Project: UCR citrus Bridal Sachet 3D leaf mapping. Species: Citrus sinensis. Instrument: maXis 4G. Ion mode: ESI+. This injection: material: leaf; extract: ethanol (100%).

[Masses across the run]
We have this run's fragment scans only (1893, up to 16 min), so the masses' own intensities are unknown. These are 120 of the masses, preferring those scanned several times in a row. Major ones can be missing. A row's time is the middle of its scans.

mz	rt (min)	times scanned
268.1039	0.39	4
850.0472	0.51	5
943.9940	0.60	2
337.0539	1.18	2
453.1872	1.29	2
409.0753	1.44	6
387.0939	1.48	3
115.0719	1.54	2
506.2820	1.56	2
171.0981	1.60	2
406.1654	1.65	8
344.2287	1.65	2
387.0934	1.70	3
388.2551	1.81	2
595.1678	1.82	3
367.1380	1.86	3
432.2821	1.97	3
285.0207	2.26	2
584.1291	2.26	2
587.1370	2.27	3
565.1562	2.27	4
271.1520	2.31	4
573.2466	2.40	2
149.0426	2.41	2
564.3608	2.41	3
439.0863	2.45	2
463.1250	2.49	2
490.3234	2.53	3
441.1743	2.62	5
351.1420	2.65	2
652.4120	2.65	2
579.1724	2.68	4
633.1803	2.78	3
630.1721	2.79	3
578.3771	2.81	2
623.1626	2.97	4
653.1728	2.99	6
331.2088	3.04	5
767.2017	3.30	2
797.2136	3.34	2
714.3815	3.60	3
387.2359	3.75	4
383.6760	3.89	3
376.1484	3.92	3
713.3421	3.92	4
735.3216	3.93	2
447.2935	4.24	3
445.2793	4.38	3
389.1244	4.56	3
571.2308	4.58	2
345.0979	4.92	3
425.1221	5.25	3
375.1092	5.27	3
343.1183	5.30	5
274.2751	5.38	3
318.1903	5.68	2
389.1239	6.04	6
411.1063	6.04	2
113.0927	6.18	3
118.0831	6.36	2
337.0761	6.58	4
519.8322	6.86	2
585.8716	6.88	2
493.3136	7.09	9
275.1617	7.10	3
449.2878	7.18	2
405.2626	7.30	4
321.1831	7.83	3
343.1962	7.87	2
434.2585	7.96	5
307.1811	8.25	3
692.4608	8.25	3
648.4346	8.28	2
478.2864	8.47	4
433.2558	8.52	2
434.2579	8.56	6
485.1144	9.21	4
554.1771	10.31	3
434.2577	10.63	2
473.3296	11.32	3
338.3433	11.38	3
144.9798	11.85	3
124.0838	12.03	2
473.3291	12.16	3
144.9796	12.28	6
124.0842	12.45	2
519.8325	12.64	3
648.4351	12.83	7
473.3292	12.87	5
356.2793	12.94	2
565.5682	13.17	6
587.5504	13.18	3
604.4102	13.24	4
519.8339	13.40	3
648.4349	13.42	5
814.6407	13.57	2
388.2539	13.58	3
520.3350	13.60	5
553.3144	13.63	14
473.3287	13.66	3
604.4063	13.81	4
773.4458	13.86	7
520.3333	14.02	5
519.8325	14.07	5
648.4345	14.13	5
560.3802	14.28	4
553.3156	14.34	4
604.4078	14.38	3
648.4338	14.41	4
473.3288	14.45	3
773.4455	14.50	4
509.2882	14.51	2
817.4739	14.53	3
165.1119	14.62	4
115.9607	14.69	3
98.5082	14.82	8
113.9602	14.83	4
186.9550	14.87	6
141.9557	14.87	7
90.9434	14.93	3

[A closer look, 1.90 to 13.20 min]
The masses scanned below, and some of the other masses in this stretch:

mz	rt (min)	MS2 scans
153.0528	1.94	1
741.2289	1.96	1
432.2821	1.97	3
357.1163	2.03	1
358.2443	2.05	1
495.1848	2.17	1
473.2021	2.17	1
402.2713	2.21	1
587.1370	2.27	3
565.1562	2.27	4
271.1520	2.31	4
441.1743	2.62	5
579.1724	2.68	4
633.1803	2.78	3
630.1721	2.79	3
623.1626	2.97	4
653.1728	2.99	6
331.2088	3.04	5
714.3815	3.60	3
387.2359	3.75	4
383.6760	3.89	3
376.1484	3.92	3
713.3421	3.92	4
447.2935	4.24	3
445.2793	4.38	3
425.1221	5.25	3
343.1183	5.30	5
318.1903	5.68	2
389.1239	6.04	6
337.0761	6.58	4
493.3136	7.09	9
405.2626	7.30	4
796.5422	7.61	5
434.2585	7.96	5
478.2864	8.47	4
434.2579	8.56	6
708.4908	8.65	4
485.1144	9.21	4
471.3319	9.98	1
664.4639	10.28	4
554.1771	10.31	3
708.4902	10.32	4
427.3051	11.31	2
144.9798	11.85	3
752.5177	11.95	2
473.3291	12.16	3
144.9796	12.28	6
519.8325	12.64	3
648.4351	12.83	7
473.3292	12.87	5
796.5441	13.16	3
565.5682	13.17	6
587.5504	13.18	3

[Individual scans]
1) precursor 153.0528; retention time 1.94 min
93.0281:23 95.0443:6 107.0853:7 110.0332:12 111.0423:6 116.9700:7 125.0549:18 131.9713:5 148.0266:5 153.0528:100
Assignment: Ion formula probably C6H10NaO3+. This scan alone may not settle the call.

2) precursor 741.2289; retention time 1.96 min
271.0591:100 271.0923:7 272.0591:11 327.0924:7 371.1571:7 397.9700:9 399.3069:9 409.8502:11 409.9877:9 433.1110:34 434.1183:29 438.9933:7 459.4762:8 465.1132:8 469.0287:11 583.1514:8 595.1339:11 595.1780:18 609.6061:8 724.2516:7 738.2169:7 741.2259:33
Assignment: Ion formula probably C33H41O19+.
Ranked candidates: Pelargonidin 3-robinobioside-5-glucoside, CC1OC(OCC2OC(Oc3cc4c(OC5OC(CO)C(O)C(O)C5O)cc(O)cc4[o+]c3-c3ccc(O)cc3)C(O)C(O)C2O)C(O)C(O)C1O as [M]+ 0.08; CC1OC(OC2C(Oc3cc(O)c4c(=O)cc(-c5ccc(OC6OC(CO)C(O)C(O)C6O)cc5)oc4c3)OC(CO)C(O)C2O)C(O)C(O)C1O as [M+H]+ 0.04; CC1OC(OC2C(OC3C(CO)OC(Oc4cc(O)c5c(=O)c(-c6ccc(O)cc6)coc5c4)C(O)C3O)OC(CO)C(O)C2O)C(O)C(O)C1O as [M+H]+ 0.04; other 0.84
Peak assignments: 741.2259 C33H41O19+ precursor; 595.1780 C31H31O12+; 583.1514 C22H31O18+; 438.9933 C13H11O17+; 433.1110 C21H21O10+; 327.0924 C11H19O11+; 271.0591 C15H11O5+

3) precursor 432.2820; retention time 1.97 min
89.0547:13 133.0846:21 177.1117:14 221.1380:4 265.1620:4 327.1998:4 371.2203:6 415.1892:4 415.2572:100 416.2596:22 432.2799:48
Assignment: Ion formula probably C18H42NO10+. This scan alone may not settle the call.

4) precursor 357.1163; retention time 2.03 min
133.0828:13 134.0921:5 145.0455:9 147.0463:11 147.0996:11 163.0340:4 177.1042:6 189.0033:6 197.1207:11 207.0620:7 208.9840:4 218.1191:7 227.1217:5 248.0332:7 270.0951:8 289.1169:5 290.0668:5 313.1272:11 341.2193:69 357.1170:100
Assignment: The ion is C14H22NaO9+. Another ion of the same compound would help confirm this.

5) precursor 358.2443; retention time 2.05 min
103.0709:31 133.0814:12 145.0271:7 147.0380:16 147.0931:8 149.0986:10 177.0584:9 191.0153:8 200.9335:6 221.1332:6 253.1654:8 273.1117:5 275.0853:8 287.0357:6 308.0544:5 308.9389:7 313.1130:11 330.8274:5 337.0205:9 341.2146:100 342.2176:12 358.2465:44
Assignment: Likely formula C15H32O8 ([M+NH4]+, ion C15H36NO8+). Class: Organooxygen compounds. This scan alone may not settle the call.
Ranked candidates for C15H32O8 [M+NH4]+: COCCOCCOCCOCCOCCOCCOCCO 0.40; OCCCOCCOCCOCCOCCOCCOCCO 0.22; CC(O)COCCOCCOCCOCCOCCOCCO 0.03; other 0.35
Peak assignments: 358.2465 C15H36NO8+ precursor; 341.2146 C15H33O8+ loss of NH3; 253.1654 C11H25O6+

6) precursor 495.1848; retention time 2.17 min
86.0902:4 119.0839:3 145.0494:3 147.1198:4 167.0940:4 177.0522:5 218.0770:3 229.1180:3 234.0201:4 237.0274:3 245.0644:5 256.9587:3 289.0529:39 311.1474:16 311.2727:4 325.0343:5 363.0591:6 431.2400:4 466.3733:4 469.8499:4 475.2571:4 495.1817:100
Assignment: Ion formula probably C24H31O11+. This scan alone may not settle the call.
Peak assignments: 495.1817 C24H31O11+ precursor; 311.1474 C16H23O6+; 289.0529 C11H13O9+; 245.0644 C10H13O7+; 145.0494 C6H9O4+; 119.0839 C9H11+

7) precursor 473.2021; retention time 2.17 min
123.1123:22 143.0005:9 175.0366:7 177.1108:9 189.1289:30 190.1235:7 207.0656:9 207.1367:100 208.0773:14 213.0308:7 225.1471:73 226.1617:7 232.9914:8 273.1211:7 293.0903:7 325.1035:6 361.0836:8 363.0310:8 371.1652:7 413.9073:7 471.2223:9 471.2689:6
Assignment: Ion formula probably C22H33O11+.
Peak assignments: 371.1652 C18H27O8+; 325.1035 C19H17O5+; 232.9914 C7H5O9+; 225.1471 C13H21O3+; 207.1367 C13H19O2+; 207.0656 C11H11O4+; 175.0366 C10H7O3+

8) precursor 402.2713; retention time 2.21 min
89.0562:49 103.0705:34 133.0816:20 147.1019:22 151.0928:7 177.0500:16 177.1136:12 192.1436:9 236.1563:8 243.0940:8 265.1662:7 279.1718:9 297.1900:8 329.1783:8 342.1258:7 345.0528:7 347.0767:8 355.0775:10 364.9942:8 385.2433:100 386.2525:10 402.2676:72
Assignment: Likely formula C17H36O9 ([M+NH4]+, ion C17H40NO9+). This scan alone may not settle the call.
Ranked candidates for C17H36O9 [M+NH4]+: COCCOCCOCCOCCOCCOCCOCCOCCO 0.47; other 0.53
Peak assignments: 402.2676 C17H40NO9+ precursor; 385.2433 C17H37O9+ loss of NH3; 329.1783 C13H29O9+ loss of C4H11N; 297.1900 C13H29O7+; 147.1019 C7H15O3+

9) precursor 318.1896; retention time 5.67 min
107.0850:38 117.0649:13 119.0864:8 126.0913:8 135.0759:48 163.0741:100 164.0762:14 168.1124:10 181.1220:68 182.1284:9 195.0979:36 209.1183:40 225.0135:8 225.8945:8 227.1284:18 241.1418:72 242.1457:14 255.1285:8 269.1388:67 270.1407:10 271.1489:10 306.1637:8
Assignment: Likely formula C15H24O6 ([M+NH4]+, ion C15H28NO6+).
Peak assignments: 269.1388 C14H21O5+; 241.1418 C13H21O4+ loss of C2H7NO2; 227.1284 C12H19O4+ loss of C3H9NO2; 209.1183 C12H17O3+; 181.1220 C11H17O2+; 163.0741 C10H11O2+; 119.0864 C9H11+; 107.0850 C8H11+

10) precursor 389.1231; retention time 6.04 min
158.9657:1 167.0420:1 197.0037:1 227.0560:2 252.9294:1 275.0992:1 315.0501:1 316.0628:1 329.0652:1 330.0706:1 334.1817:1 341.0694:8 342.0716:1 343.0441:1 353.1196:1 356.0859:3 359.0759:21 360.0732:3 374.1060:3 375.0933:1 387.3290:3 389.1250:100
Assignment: Likely formula C20H20O8 ([M+H]+, ion C20H21O8+). Class: Flavonoids.
Peak assignments: 389.1250 C20H21O8+ precursor; 359.0759 C18H15O8+ loss of C2H6; 329.0652 C17H13O7+ loss of C3H8O; 315.0501 C16H11O7+ loss of C4H10O; 227.0560 C10H11O6+

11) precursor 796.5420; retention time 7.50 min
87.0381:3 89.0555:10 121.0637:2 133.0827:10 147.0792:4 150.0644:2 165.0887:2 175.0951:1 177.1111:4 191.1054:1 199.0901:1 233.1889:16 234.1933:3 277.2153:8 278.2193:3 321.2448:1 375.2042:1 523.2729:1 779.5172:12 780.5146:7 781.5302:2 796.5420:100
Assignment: The ion is C40H78NO14+. Class: Benzene and substituted derivatives.
Peak assignments: 796.5420 C40H78NO14+ precursor; 780.5146 C39H74NO14+ loss of CH4; 779.5172 C40H75O14+ loss of NH3; 523.2729 C24H43O12+; 277.2153 C18H29O2+; 233.1889 C16H25O+; 191.1054 C12H15O2+; 175.0951 C8H15O4+; 147.0792 C10H11O+; 121.0637 C8H9O+

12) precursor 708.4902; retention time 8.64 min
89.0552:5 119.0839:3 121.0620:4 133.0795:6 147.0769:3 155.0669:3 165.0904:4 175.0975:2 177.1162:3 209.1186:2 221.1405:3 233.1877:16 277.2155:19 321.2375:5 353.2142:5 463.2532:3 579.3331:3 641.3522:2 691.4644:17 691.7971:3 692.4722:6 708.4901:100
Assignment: Likely formula C36H66O12 ([M+NH4]+, ion C36H70NO12+).
Ranked candidates for C36H66O12 [M+NH4]+: Octoxynol-11, CC(C)(C)CC(C)(C)c1ccc(OCCOCCOCCOCCOCCOCCOCCOCCOCCOCCOCCO)cc1 0.51; CCCCCCCCc1ccc(OCCOCCOCCOCCOCCOCCOCCOCCOCCOCCOCCO)cc1 0.11; other 0.38
Peak assignments: 708.4901 C36H70NO12+ precursor; 691.4644 C36H67O12+ loss of NH3; 579.3331 C28H51O12+; 463.2532 C22H39O10+; 353.2142 C16H33O8+; 277.2155 C18H29O2+; 233.1877 C16H25O+; 175.0975 C8H15O4+; 165.0904 C10H13O2+; 119.0839 C9H11+

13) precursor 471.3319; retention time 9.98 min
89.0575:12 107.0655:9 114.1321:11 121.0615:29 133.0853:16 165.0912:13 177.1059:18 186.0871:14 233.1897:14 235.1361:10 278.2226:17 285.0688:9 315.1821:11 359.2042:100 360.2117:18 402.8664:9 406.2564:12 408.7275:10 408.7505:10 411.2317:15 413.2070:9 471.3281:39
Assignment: The ion is C26H47O7+. Another ion of the same compound would help confirm this.
Peak assignments: 471.3281 C26H47O7+ precursor; 359.2042 C18H31O7+; 315.1821 C16H27O6+; 233.1897 C16H25O+; 165.0912 C10H13O2+

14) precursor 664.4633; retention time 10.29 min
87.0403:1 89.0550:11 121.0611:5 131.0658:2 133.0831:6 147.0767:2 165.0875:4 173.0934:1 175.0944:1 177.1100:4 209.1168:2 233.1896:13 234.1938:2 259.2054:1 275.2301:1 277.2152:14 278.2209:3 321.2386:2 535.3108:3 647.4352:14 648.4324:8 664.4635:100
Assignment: The ion is C34H66NO11+. Class: Benzene and substituted derivatives.
Peak assignments: 664.4635 C34H66NO11+ precursor; 648.4324 C33H62NO11+ loss of CH4; 647.4352 C34H63O11+ loss of NH3; 535.3108 C26H47O11+; 321.2386 C20H33O3+; 277.2152 C18H29O2+; 259.2054 C18H27O+; 233.1896 C16H25O+; 209.1168 C12H17O3+; 175.0944 C8H15O4+

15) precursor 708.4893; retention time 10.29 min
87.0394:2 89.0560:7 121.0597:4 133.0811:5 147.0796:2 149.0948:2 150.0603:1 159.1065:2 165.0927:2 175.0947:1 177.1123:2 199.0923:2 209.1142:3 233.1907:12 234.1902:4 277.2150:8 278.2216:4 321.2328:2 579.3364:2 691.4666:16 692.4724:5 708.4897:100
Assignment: Likely formula C36H66O12 ([M+NH4]+, ion C36H70NO12+).
Ranked candidates for C36H66O12 [M+NH4]+: Octoxynol-11, CC(C)(C)CC(C)(C)c1ccc(OCCOCCOCCOCCOCCOCCOCCOCCOCCOCCOCCO)cc1 0.51; CCCCCCCCc1ccc(OCCOCCOCCOCCOCCOCCOCCOCCOCCOCCOCCO)cc1 0.11; other 0.38
Peak assignments: 708.4897 C36H70NO12+ precursor; 691.4666 C36H67O12+ loss of NH3; 579.3364 C28H51O12+; 277.2150 C18H29O2+; 233.1907 C16H25O+; 175.0947 C8H15O4+; 149.0948 C10H13O+; 147.0796 C10H11O+

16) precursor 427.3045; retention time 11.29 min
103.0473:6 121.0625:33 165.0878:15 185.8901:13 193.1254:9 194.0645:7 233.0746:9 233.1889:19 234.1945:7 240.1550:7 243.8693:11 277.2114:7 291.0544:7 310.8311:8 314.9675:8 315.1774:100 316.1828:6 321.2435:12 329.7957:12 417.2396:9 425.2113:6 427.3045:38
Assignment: The ion is C24H43O6+. Another ion of the same compound would help confirm this.
Peak assignments: 427.3045 C24H43O6+ precursor; 321.2435 C20H33O3+; 315.1774 C16H27O6+; 233.1889 C16H25O+

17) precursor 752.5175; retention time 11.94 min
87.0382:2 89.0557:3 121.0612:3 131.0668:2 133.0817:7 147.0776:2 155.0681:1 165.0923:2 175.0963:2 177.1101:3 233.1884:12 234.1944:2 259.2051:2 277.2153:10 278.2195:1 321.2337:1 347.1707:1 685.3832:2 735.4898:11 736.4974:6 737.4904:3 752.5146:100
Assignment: The ion is C38H74NO13+.
Peak assignments: 752.5146 C38H74NO13+ precursor; 735.4898 C38H71O13+ loss of NH3; 347.1707 C16H27O8+; 277.2153 C18H29O2+; 259.2051 C18H27O+; 233.1884 C16H25O+; 175.0963 C8H15O4+; 155.0681 C8H11O3+

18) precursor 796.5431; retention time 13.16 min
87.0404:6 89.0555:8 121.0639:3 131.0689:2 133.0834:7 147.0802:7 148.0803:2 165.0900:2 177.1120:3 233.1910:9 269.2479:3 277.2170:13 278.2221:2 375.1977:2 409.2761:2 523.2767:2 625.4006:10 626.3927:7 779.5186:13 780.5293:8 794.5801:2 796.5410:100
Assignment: The ion is C40H78NO14+.
Peak assignments: 796.5410 C40H78NO14+ precursor; 779.5186 C40H75O14+ loss of NH3; 523.2767 C24H43O12+; 277.2170 C18H29O2+; 269.2479 C17H33O2+; 233.1910 C16H25O+; 165.0900 C10H13O2+; 147.0802 C10H11O+; 131.0689 C6H11O3+; 121.0639 C8H9O+

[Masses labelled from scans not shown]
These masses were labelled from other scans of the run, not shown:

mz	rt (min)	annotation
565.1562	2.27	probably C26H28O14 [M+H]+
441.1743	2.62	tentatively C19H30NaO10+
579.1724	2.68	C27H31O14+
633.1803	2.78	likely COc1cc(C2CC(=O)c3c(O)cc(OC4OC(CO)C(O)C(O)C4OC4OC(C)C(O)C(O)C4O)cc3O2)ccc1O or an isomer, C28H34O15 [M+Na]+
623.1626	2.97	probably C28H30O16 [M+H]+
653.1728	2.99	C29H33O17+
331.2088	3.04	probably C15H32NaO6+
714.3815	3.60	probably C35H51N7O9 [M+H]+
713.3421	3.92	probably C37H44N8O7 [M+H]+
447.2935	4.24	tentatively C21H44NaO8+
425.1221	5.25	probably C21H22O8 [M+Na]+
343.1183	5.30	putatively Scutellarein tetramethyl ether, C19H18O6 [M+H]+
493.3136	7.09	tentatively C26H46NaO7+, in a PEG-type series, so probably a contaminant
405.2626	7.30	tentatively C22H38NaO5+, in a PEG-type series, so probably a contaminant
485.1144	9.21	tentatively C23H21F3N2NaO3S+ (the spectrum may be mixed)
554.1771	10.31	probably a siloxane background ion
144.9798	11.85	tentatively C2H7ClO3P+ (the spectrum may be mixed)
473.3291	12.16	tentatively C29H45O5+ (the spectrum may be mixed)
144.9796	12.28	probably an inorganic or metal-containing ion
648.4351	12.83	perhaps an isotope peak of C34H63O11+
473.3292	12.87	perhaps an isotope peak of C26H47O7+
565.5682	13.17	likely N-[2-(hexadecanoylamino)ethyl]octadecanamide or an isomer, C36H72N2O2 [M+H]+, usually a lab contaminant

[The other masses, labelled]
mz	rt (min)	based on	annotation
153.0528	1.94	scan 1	tentatively C6H10NaO3+
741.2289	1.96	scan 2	tentatively C33H41O19+
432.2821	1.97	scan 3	tentatively C18H42NO10+
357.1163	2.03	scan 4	probably C14H22NaO9+
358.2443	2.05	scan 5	probably C15H32O8 [M+NH4]+, in a PEG-type series, so probably a contaminant
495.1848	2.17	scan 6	tentatively C24H31O11+
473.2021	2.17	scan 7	tentatively C22H33O11+
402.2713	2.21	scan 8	probably C17H36O9 [M+NH4]+, in a PEG-type series, so probably a contaminant
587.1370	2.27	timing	probably [M+Na]+ of the molecule that gives 565.1562 (C26H28O14)
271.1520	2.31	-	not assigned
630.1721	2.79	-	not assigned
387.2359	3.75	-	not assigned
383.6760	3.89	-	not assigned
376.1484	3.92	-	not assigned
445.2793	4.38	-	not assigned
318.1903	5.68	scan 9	probably C15H24O6 [M+NH4]+
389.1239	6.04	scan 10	probably C20H20O8 [M+H]+
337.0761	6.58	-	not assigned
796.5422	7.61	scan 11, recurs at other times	C40H78NO14+ (perhaps background, or a peak's tail)
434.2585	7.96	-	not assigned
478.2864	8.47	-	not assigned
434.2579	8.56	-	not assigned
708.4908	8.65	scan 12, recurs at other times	probably C36H66O12 [M+NH4]+ (perhaps background, or a peak's tail)
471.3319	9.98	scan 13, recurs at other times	probably C26H47O7+ (perhaps background, or a peak's tail)
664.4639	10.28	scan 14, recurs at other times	C34H66NO11+ (perhaps background, or a peak's tail)
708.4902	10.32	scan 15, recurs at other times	probably C36H66O12 [M+NH4]+ (perhaps background, or a peak's tail)
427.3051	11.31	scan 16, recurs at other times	probably C24H43O6+ (perhaps background, or a peak's tail)
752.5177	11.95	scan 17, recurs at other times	C38H74NO13+ (perhaps background, or a peak's tail)
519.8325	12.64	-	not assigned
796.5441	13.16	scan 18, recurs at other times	C40H78NO14+ (perhaps background, or a peak's tail)
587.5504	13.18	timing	probably [M+Na]+ of the molecule that gives 565.5682 (likely N-[2-(hexadecanoylamino)ethyl]octadecanamide or an isomer), usually a lab contaminant

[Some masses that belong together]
- At 2.27 min, 2 masses probably come from one molecule, C26H28O14: 565.1562 [M+H]+ and 587.1370 [M+Na]+.
- At 13.17 min, 2 masses probably come from one molecule, likely N-[2-(hexadecanoylamino)ethyl]octadecanamide or an isomer (C36H72N2O2), usually a lab contaminant: 565.5682 [M+H]+ and 587.5504 [M+Na]+.